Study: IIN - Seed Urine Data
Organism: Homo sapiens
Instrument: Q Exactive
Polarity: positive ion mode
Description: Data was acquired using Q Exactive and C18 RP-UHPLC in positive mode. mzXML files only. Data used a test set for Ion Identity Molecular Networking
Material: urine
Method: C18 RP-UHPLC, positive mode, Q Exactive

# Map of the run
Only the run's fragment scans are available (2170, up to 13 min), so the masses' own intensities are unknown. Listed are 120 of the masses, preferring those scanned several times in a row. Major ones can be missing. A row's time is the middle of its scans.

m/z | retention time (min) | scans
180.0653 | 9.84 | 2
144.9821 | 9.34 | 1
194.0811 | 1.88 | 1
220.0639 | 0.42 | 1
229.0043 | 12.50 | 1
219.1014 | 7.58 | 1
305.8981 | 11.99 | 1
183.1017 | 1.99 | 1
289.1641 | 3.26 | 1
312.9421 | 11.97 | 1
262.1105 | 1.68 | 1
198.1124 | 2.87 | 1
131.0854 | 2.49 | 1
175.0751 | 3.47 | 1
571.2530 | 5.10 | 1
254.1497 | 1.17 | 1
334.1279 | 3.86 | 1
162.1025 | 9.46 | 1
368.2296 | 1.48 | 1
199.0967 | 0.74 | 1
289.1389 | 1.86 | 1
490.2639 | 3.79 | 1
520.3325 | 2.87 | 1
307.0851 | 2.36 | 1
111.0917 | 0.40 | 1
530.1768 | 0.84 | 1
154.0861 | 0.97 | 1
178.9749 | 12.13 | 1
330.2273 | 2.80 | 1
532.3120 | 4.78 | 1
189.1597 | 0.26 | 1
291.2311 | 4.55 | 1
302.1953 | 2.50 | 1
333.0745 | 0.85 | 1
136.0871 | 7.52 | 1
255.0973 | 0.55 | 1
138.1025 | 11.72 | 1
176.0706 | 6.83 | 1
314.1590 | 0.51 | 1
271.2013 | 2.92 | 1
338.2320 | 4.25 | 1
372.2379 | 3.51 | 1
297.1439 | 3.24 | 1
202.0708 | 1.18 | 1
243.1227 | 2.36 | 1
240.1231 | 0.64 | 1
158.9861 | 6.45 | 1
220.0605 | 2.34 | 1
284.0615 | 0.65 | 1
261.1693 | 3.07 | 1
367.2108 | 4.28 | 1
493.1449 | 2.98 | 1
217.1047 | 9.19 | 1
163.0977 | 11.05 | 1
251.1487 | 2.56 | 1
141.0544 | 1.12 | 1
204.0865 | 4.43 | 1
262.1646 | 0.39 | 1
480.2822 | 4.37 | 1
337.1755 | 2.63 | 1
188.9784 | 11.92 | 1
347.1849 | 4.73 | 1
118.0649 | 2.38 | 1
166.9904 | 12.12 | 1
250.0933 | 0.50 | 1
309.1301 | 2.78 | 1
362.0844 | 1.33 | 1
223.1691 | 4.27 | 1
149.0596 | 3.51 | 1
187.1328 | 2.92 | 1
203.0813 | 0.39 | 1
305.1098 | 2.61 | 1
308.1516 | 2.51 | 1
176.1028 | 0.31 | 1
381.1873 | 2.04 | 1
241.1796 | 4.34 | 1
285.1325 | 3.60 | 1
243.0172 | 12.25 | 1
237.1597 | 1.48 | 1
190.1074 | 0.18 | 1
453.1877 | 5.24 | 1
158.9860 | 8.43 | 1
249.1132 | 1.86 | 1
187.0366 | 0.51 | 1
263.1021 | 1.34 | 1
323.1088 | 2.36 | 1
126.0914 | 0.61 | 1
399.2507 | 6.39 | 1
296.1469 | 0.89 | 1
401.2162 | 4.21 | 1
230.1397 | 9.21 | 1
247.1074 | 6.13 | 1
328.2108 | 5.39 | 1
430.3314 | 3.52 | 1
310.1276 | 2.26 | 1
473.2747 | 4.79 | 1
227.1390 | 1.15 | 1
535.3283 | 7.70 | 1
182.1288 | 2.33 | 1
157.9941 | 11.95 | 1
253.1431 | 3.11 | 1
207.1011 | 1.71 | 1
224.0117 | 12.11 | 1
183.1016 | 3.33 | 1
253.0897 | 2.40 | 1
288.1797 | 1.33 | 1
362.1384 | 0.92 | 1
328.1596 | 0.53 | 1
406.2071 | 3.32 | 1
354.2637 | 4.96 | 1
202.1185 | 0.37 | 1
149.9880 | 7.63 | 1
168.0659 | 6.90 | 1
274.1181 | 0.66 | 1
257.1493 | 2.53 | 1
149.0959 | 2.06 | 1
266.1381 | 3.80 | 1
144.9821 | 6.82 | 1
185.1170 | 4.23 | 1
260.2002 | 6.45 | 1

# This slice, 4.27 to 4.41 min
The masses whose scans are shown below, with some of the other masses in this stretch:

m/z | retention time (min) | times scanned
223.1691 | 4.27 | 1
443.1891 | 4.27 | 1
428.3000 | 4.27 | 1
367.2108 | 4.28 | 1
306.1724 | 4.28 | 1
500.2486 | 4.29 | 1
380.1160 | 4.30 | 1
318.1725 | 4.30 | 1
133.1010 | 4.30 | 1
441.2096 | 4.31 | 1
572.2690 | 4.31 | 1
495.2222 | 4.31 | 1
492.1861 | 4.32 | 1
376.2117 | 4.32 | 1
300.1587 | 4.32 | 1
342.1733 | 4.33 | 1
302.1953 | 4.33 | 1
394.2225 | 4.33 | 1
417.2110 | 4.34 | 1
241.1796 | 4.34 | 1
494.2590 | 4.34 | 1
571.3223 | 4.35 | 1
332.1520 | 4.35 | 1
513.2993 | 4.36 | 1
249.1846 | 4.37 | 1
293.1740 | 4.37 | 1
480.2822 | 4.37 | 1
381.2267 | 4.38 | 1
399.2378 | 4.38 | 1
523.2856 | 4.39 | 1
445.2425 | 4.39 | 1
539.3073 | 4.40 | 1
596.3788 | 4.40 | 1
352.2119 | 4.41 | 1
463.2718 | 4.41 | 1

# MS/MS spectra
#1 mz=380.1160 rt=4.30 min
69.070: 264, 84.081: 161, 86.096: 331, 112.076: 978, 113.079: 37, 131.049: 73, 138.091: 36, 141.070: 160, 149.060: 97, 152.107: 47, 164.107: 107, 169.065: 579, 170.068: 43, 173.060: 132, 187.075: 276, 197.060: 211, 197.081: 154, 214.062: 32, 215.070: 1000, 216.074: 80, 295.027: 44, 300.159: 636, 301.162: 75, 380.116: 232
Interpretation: C18H22NO6S+; most likely C18H21NO6S as [M+H]+. No structure assigned.
Annotated peaks: m/z 69.070 C5H9+; m/z 84.081 C5H10N+; m/z 86.096 C5H12N+; m/z 112.076 C6H10NO+; m/z 131.049 C9H7O+; m/z 141.070 C11H9+; m/z 149.060 C9H9O2+; m/z 152.107 C9H14NO+; m/z 164.107 C10H14NO+; m/z 169.065 C12H9O+; m/z 173.060 C11H9O2+; m/z 187.075 C12H11O2+; m/z 197.060 C13H9O2+; m/z 197.081 C10H13O4+; m/z 215.070 C13H11O3+; m/z 295.027 C13H11O6S+ loss of C5H11N; m/z 300.159 C18H22NO3+ loss of SO3; m/z 380.116 C18H22NO6S+ (precursor)
Chance of each structure for C18H21NO6S [M+H]+: O=C(C=CC=CC=Cc1ccc(OS(=O)(=O)O)c(O)c1)N1CCCCC1 (in silico), p=0.05; O=C(C=CC=CC=Cc1ccc(O)c(OS(=O)(=O)O)c1)N1CCCCC1 (in silico), p=0.05; other, p=0.90

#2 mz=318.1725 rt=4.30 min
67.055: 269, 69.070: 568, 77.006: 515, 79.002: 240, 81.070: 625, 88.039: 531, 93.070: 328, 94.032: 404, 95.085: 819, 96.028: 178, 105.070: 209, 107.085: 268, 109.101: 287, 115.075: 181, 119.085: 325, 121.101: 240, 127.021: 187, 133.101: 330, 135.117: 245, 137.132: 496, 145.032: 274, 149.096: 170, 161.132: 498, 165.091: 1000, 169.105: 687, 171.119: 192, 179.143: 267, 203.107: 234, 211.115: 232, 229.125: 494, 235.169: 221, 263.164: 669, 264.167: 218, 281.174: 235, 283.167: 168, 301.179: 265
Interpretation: Best ion formula, uncertain: C15H28NO4S+.
Annotated peaks: m/z 67.055 C5H7+; m/z 69.070 C5H9+; m/z 77.006 C2H5OS+; m/z 81.070 C6H9+; m/z 88.039 C3H6NO2+; m/z 93.070 C7H9+; m/z 94.032 C2H8NOS+; m/z 95.085 C7H11+; m/z 105.070 C8H9+; m/z 107.085 C8H11+; m/z 109.101 C8H13+; m/z 115.075 C6H11O2+; m/z 119.085 C9H11+; m/z 121.101 C9H13+; m/z 127.021 C6H7OS+; m/z 133.101 C10H13+; m/z 135.117 C10H15+; m/z 137.132 C10H17+; m/z 145.032 C6H9O2S+; m/z 149.096 C10H13O+; m/z 161.132 C12H17+; m/z 165.091 C10H13O2+; m/z 169.105 C10H17S+; m/z 171.119 C10H19S+; m/z 179.143 C12H19O+; m/z 203.107 C13H15O2+; m/z 211.115 C12H19OS+; m/z 229.125 C12H21O2S+ loss of C3H7NO2; m/z 235.169 C15H23O2+

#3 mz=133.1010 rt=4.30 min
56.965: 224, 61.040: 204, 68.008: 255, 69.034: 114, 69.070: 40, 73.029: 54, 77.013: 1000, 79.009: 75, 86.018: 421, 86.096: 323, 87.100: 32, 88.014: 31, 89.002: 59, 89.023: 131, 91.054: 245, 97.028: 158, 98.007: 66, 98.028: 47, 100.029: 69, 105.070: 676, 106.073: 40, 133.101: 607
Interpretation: Mass differences fit C2H4 to 105.070, C3H6 to 91.054. By mass alone: 105.070 C8H9+, 91.054 C7H7+. Possible markers: 91.054 (benzyl or tropylium).

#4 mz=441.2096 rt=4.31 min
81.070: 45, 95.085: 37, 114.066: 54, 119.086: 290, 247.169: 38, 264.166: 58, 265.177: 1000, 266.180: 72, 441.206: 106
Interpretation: Best ion formula, uncertain: C20H34NaO9+. This ion alone may not settle the call.
Annotated peaks: m/z 81.070 C6H9+; m/z 119.086 C9H11+; m/z 265.177 C14H26NaO3+; m/z 441.206 C20H34NaO9+ (precursor)

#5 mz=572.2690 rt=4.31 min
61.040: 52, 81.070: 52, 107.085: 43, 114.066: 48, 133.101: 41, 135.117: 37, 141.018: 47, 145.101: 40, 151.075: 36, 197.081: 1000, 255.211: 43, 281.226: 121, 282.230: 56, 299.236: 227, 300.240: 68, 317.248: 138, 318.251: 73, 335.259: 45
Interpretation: Best ion formula, uncertain: C27H42NO12+. A better scan would help confirm this.
Annotated peaks: m/z 81.070 C6H9+; m/z 107.085 C8H11+; m/z 133.101 C10H13+; m/z 141.018 C6H5O4+; m/z 197.081 C10H13O4+; m/z 255.211 C19H27+; m/z 281.226 C21H29+; m/z 299.236 C21H31O+; m/z 317.248 C21H33O2+; m/z 335.259 C21H35O3+

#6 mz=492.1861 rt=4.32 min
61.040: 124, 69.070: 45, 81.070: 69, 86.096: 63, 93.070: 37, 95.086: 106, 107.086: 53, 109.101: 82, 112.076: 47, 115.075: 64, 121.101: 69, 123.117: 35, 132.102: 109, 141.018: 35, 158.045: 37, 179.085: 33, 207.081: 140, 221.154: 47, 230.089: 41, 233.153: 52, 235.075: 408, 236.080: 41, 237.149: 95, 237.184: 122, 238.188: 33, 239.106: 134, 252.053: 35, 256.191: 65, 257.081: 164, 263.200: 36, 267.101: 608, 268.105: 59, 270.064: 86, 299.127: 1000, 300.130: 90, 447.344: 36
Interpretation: C24H30NO10+; most likely C24H26O10 as [M+NH4]+. No structure assigned.
Annotated peaks: m/z 69.070 C5H9+; m/z 81.070 C6H9+; m/z 95.086 C7H11+; m/z 107.086 C8H11+; m/z 109.101 C8H13+; m/z 115.075 C6H11O2+; m/z 121.101 C9H13+; m/z 207.081 C15H11O+; m/z 221.154 C14H21O2+; m/z 233.153 C15H21O2+; m/z 235.075 C16H11O2+; m/z 237.149 C14H21O3+; m/z 237.184 C15H25O2+; m/z 239.106 C16H15O2+; m/z 257.081 C15H13O4+; m/z 267.101 C17H15O3+; m/z 299.127 C18H19O4+

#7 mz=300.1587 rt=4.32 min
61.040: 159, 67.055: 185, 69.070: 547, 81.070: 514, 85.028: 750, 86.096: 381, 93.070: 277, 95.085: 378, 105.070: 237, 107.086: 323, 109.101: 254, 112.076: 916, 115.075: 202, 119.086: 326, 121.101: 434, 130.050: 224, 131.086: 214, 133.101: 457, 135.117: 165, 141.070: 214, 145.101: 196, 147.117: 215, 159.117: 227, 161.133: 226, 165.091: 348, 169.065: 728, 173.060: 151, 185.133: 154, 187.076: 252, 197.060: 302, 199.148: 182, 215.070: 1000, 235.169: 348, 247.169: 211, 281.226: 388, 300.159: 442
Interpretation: C18H22NO3+; most likely C18H21NO3 as [M+H]+. No structure assigned.
Annotated peaks: m/z 67.055 C5H7+; m/z 69.070 C5H9+; m/z 81.070 C6H9+; m/z 85.028 C4H5O2+; m/z 86.096 C5H12N+; m/z 93.070 C7H9+; m/z 95.085 C7H11+; m/z 105.070 C8H9+; m/z 107.086 C8H11+; m/z 109.101 C8H13+; m/z 112.076 C6H10NO+; m/z 115.075 C6H11O2+; m/z 119.086 C9H11+; m/z 121.101 C9H13+; m/z 130.050 C5H8NO3+; m/z 131.086 C10H11+; m/z 133.101 C10H13+; m/z 135.117 C10H15+; m/z 141.070 C11H9+; m/z 145.101 C11H13+; m/z 147.117 C11H15+; m/z 159.117 C12H15+; m/z 161.133 C12H17+; m/z 165.091 C10H13O2+; m/z 169.065 C12H9O+; m/z 173.060 C11H9O2+; m/z 185.133 C14H17+; m/z 187.076 C12H11O2+; m/z 197.060 C13H9O2+; m/z 199.148 C15H19+; m/z 215.070 C13H11O3+ loss of C5H11N; m/z 300.159 C18H22NO3+ (precursor)
Chance of each structure for C18H21NO3 [M+H]+: O=C(C=CC=CC=Cc1ccc(O)c(O)c1)N1CCCCC1, p=0.44; O=C(CC=CC=Cc1ccc2c(c1)OCO2)N1CCCCC1, p=0.03; other, p=0.53

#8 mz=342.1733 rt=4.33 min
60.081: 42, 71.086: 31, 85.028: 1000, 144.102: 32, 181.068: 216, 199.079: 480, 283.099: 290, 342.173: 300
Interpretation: Best ion formula, uncertain: C17H28NO4S+. A better scan would help confirm this.
Annotated peaks: m/z 60.081 C3H10N+; m/z 85.028 C4H5O2+; m/z 181.068 C10H13OS+; m/z 199.079 C10H15O2S+; m/z 283.099 C14H19O4S+ loss of C3H9N; m/z 342.173 C17H28NO4S+ (precursor)

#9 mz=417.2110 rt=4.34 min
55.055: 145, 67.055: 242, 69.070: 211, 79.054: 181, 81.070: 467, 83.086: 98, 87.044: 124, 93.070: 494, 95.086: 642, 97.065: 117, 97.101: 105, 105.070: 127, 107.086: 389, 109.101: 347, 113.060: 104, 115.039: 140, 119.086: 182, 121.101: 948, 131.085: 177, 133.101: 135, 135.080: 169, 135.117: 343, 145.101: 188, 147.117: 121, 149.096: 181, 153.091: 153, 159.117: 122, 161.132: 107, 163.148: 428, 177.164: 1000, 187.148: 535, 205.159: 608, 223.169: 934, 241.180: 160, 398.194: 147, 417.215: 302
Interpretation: Best ion formula, uncertain: C20H33O9+.
Annotated peaks: m/z 55.055 C4H7+; m/z 67.055 C5H7+; m/z 69.070 C5H9+; m/z 79.054 C6H7+; m/z 81.070 C6H9+; m/z 83.086 C6H11+; m/z 87.044 C4H7O2+; m/z 93.070 C7H9+; m/z 95.086 C7H11+; m/z 97.065 C6H9O+; m/z 97.101 C7H13+; m/z 105.070 C8H9+; m/z 107.086 C8H11+; m/z 109.101 C8H13+; m/z 113.060 C6H9O2+; m/z 115.039 C5H7O3+; m/z 119.086 C9H11+; m/z 121.101 C9H13+; m/z 131.085 C10H11+; m/z 133.101 C10H13+; m/z 135.080 C9H11O+; m/z 135.117 C10H15+; m/z 145.101 C11H13+; m/z 147.117 C11H15+; m/z 149.096 C10H13O+; m/z 153.091 C9H13O2+; m/z 159.117 C12H15+; m/z 161.132 C12H17+; m/z 163.148 C12H19+; m/z 177.164 C13H21+; m/z 187.148 C14H19+; m/z 205.159 C14H21O+; m/z 223.169 C14H23O2+; m/z 241.180 C14H25O3+; m/z 398.194 C20H30O8+•; m/z 417.215 C20H33O9+ (precursor)

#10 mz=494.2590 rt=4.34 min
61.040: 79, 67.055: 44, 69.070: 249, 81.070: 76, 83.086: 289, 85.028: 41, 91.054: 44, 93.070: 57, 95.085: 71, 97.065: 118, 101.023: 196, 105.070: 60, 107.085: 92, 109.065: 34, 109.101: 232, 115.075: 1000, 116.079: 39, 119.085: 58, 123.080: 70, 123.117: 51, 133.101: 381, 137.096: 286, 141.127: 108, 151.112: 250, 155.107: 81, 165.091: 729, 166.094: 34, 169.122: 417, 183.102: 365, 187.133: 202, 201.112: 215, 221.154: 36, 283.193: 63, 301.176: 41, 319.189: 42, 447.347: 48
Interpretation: C22H40NO11+; most likely C22H36O11 as [M+NH4]+. No structure assigned.
Annotated peaks: m/z 67.055 C5H7+; m/z 69.070 C5H9+; m/z 81.070 C6H9+; m/z 83.086 C6H11+; m/z 85.028 C4H5O2+; m/z 91.054 C7H7+; m/z 93.070 C7H9+; m/z 95.085 C7H11+; m/z 97.065 C6H9O+; m/z 101.023 C4H5O3+; m/z 105.070 C8H9+; m/z 107.085 C8H11+; m/z 109.101 C8H13+; m/z 115.075 C6H11O2+; m/z 119.085 C9H11+; m/z 123.080 C8H11O+; m/z 123.117 C9H15+; m/z 133.101 C10H13+; m/z 137.096 C9H13O+; m/z 141.127 C9H17O+; m/z 151.112 C10H15O+; m/z 155.107 C9H15O2+; m/z 165.091 C10H13O2+; m/z 169.122 C10H17O2+; m/z 183.102 C10H15O3+; m/z 187.133 C10H19O3+; m/z 201.112 C10H17O4+; m/z 319.189 C19H27O4+

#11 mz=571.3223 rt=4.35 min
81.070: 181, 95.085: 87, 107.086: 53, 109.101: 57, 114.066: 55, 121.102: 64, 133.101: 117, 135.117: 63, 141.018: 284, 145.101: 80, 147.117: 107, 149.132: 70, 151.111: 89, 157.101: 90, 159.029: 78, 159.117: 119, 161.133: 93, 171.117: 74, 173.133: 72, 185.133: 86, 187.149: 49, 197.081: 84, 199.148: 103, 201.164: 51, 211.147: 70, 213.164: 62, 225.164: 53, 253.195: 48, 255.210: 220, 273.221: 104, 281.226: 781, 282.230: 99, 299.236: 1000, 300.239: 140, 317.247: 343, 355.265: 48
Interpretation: Candidate ion formulas, none certain: C28H47N2O10+ 0.35. By mass alone: 173.133 C13H17+, 171.117 C13H15+, 161.133 C12H17+, 159.117 C12H15+, 157.101 C12H13+, 149.132 C11H17+, 147.117 C11H15+, 145.101 C11H13+, 135.117 C10H15+, 133.101 C10H13+, 121.102 C9H13+, 114.066 C4H8N3O+, 109.101 C8H13+, 107.086 C8H11+, 95.085 C7H11+, 81.070 C6H9+.

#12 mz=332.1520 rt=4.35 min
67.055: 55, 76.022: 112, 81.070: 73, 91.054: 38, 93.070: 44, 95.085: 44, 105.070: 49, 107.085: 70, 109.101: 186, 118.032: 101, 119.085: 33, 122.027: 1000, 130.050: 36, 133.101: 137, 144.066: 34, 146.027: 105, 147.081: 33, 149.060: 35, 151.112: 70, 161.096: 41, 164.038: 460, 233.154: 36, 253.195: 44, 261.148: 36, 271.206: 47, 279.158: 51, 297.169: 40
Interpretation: C15H26NO5S+; most likely C15H25NO5S as [M+H]+. No structure assigned. Likely class: Carboxylic acids and derivatives. A better scan would help confirm this.
Annotated peaks: m/z 67.055 C5H7+; m/z 76.022 C2H6NS+; m/z 81.070 C6H9+; m/z 93.070 C7H9+; m/z 95.085 C7H11+; m/z 105.070 C8H9+; m/z 107.085 C8H11+; m/z 109.101 C8H13+; m/z 118.032 C4H8NOS+; m/z 122.027 C3H8NO2S+; m/z 133.101 C10H13+; m/z 146.027 C5H8NO2S+; m/z 151.112 C10H15O+; m/z 161.096 C11H13O+; m/z 164.038 C5H10NO3S+

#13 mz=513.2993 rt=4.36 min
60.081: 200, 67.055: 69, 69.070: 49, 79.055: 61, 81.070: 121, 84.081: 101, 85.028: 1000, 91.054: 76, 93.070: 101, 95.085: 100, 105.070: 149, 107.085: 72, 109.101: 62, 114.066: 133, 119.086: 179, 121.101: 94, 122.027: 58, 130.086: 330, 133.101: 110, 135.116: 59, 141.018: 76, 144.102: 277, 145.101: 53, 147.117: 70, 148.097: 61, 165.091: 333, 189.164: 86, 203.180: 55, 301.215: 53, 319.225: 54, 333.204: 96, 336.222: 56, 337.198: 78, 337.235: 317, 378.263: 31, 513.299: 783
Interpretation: By mass alone: 148.097 C6H14NO3+, 147.117 C11H15+, 145.101 C11H13+, 144.102 C7H14NO2+, 135.116 C10H15+, 133.101 C10H13+, 121.101 C9H13+, 119.086 C9H11+, 114.066 C4H8N3O+, 109.101 C8H13+, 107.085 C8H11+, 105.070 C8H9+, 95.085 C7H11+, 93.070 C7H9+, 91.054 C7H7+, 85.028 C4H5O2+, 84.081 C5H10N+, 81.070 C6H9+, 79.055 C6H7+, 67.055 C5H7+, 60.081 C3H10N+. Possible markers: 85.028 (the acylcarnitine marker).

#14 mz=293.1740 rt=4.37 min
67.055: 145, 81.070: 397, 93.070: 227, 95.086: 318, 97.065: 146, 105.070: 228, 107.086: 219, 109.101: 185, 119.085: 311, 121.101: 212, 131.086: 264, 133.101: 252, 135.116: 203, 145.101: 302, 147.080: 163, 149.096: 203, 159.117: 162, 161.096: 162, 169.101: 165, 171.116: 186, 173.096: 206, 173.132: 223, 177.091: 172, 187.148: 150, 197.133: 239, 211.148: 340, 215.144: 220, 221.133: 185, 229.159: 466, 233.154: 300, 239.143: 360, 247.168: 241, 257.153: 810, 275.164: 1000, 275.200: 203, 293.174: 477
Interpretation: The ion is C17H25O4+.
Annotated peaks: m/z 67.055 C5H7+; m/z 81.070 C6H9+; m/z 93.070 C7H9+; m/z 95.086 C7H11+; m/z 97.065 C6H9O+; m/z 105.070 C8H9+; m/z 107.086 C8H11+; m/z 109.101 C8H13+; m/z 119.085 C9H11+; m/z 121.101 C9H13+; m/z 131.086 C10H11+; m/z 133.101 C10H13+; m/z 135.116 C10H15+; m/z 145.101 C11H13+; m/z 147.080 C10H11O+; m/z 149.096 C10H13O+; m/z 159.117 C12H15+; m/z 161.096 C11H13O+; m/z 171.116 C13H15+; m/z 173.096 C12H13O+; m/z 173.132 C13H17+; m/z 177.091 C11H13O2+; m/z 187.148 C14H19+; m/z 197.133 C15H17+; m/z 211.148 C16H19+; m/z 215.144 C15H19O+ loss of C2H6O3; m/z 221.133 C17H17+; m/z 229.159 C16H21O+ loss of CH2O2 + H2O; m/z 233.154 C15H21O2+ loss of C2H4O2; m/z 239.143 C17H19O+ loss of 3 H2O; m/z 247.168 C16H23O2+ loss of CH2O2; m/z 257.153 C17H21O2+ loss of 2 H2O; m/z 275.164 C17H23O3+ loss of H2O; m/z 293.174 C17H25O4+ (precursor)

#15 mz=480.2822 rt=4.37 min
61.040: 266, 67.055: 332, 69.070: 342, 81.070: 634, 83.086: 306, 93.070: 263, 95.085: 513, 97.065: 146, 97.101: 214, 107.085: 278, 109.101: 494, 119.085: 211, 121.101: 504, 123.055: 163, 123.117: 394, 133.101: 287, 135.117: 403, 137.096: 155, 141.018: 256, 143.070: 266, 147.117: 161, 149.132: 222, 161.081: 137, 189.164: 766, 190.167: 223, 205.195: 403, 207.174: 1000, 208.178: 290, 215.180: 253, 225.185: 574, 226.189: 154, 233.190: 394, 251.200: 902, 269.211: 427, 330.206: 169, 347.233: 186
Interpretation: Best ion formula, uncertain: C22H42NO10+. A better scan would help confirm this.
Annotated peaks: m/z 67.055 C5H7+; m/z 69.070 C5H9+; m/z 81.070 C6H9+; m/z 83.086 C6H11+; m/z 93.070 C7H9+; m/z 95.085 C7H11+; m/z 97.065 C6H9O+; m/z 97.101 C7H13+; m/z 107.085 C8H11+; m/z 109.101 C8H13+; m/z 119.085 C9H11+; m/z 121.101 C9H13+; m/z 123.117 C9H15+; m/z 133.101 C10H13+; m/z 135.117 C10H15+; m/z 137.096 C9H13O+; m/z 141.018 C6H5O4+; m/z 143.070 C7H11O3+; m/z 147.117 C11H15+; m/z 149.132 C11H17+; m/z 161.081 C7H13O4+; m/z 189.164 C14H21+; m/z 205.195 C15H25+; m/z 207.174 C14H23O+; m/z 215.180 C16H23+; m/z 225.185 C14H25O2+; m/z 233.190 C16H25O+; m/z 251.200 C16H27O2+; m/z 269.211 C16H29O3+; m/z 330.206 C20H28NO3+

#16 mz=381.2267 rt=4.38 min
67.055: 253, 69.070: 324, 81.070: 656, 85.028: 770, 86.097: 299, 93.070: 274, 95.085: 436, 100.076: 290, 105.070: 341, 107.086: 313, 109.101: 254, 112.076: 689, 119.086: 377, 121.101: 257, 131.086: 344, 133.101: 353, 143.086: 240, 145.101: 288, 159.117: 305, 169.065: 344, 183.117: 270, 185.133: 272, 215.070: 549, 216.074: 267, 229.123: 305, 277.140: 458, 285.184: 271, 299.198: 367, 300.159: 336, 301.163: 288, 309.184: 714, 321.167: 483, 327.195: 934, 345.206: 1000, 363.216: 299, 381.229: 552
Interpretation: Mass differences fit H2O to 363.216, 2 H2O to 345.206, 3 H2O to 327.195. By mass alone: 159.117 C12H15+, 145.101 C11H13+, 143.086 C11H11+, 133.101 C10H13+, 131.086 C10H11+, 121.101 C9H13+, 119.086 C9H11+, 109.101 C8H13+, 107.086 C8H11+, 105.070 C8H9+, 100.076 C5H10NO+, 95.085 C7H11+, 93.070 C7H9+, 86.097 C5H12N+, 85.028 C4H5O2+, 81.070 C6H9+, 69.070 C5H9+, 67.055 C5H7+. Possible markers: 86.097 (leucine or isoleucine immonium).

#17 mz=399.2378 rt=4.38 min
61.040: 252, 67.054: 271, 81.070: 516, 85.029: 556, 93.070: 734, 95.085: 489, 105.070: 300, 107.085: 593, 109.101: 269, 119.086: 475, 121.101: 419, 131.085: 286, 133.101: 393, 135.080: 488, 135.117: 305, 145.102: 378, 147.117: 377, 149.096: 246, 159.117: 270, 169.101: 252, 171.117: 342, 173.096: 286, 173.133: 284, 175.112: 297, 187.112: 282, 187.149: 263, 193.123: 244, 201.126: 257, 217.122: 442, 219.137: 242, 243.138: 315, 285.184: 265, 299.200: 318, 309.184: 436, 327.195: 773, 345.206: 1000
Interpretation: C21H35O7+; most likely C21H34O7 as [M+H]+. No structure assigned.
Annotated peaks: m/z 67.054 C5H7+; m/z 81.070 C6H9+; m/z 85.029 C4H5O2+; m/z 93.070 C7H9+; m/z 95.085 C7H11+; m/z 105.070 C8H9+; m/z 107.085 C8H11+; m/z 109.101 C8H13+; m/z 119.086 C9H11+; m/z 121.101 C9H13+; m/z 131.085 C10H11+; m/z 133.101 C10H13+; m/z 135.080 C9H11O+; m/z 135.117 C10H15+; m/z 145.102 C11H13+; m/z 147.117 C11H15+; m/z 149.096 C10H13O+; m/z 159.117 C12H15+; m/z 169.101 C13H13+; m/z 171.117 C13H15+; m/z 173.096 C12H13O+; m/z 173.133 C13H17+; m/z 175.112 C12H15O+; m/z 187.112 C13H15O+; m/z 187.149 C14H19+; m/z 193.123 C12H17O2+; m/z 201.126 C14H17O+; m/z 217.122 C14H17O2+; m/z 219.137 C14H19O2+; m/z 285.184 C19H25O2+; m/z 299.200 C20H27O2+; m/z 309.184 C21H25O2+; m/z 327.195 C21H27O3+; m/z 345.206 C21H29O4+ loss of 3 H2O

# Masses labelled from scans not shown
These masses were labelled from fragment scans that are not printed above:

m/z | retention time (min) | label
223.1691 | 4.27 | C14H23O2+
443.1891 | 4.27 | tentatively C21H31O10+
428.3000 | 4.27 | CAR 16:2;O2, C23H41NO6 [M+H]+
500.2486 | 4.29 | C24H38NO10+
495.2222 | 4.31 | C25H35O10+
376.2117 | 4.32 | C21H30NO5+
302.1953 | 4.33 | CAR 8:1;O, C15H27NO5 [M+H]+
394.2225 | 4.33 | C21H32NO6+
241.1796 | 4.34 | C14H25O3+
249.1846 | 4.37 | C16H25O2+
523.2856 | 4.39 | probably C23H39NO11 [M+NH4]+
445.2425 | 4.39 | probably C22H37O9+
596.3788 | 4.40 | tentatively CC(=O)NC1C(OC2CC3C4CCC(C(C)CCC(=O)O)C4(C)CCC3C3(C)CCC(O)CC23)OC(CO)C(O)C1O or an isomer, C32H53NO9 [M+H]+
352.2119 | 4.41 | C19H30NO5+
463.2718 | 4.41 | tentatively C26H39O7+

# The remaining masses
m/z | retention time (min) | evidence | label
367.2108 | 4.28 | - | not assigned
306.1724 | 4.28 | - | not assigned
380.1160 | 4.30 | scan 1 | probably C18H21NO6S [M+H]+
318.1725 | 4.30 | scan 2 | tentatively C15H28NO4S+
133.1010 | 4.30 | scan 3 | not assigned
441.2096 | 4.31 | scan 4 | tentatively C20H34NaO9+
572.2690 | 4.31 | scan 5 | tentatively C27H42NO12+
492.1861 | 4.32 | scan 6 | probably C24H26O10 [M+NH4]+
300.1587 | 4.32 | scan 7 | probably C18H21NO3 [M+H]+
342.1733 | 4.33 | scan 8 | tentatively C17H28NO4S+
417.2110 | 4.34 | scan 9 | tentatively C20H33O9+
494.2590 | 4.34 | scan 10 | probably C22H36O11 [M+NH4]+
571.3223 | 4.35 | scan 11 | not assigned
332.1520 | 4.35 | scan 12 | probably C15H25NO5S [M+H]+
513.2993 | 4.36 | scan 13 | not assigned
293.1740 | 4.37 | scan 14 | C17H25O4+
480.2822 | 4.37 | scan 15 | tentatively C22H42NO10+
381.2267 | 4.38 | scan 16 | not assigned
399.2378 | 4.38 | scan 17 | probably C21H34O7 [M+H]+
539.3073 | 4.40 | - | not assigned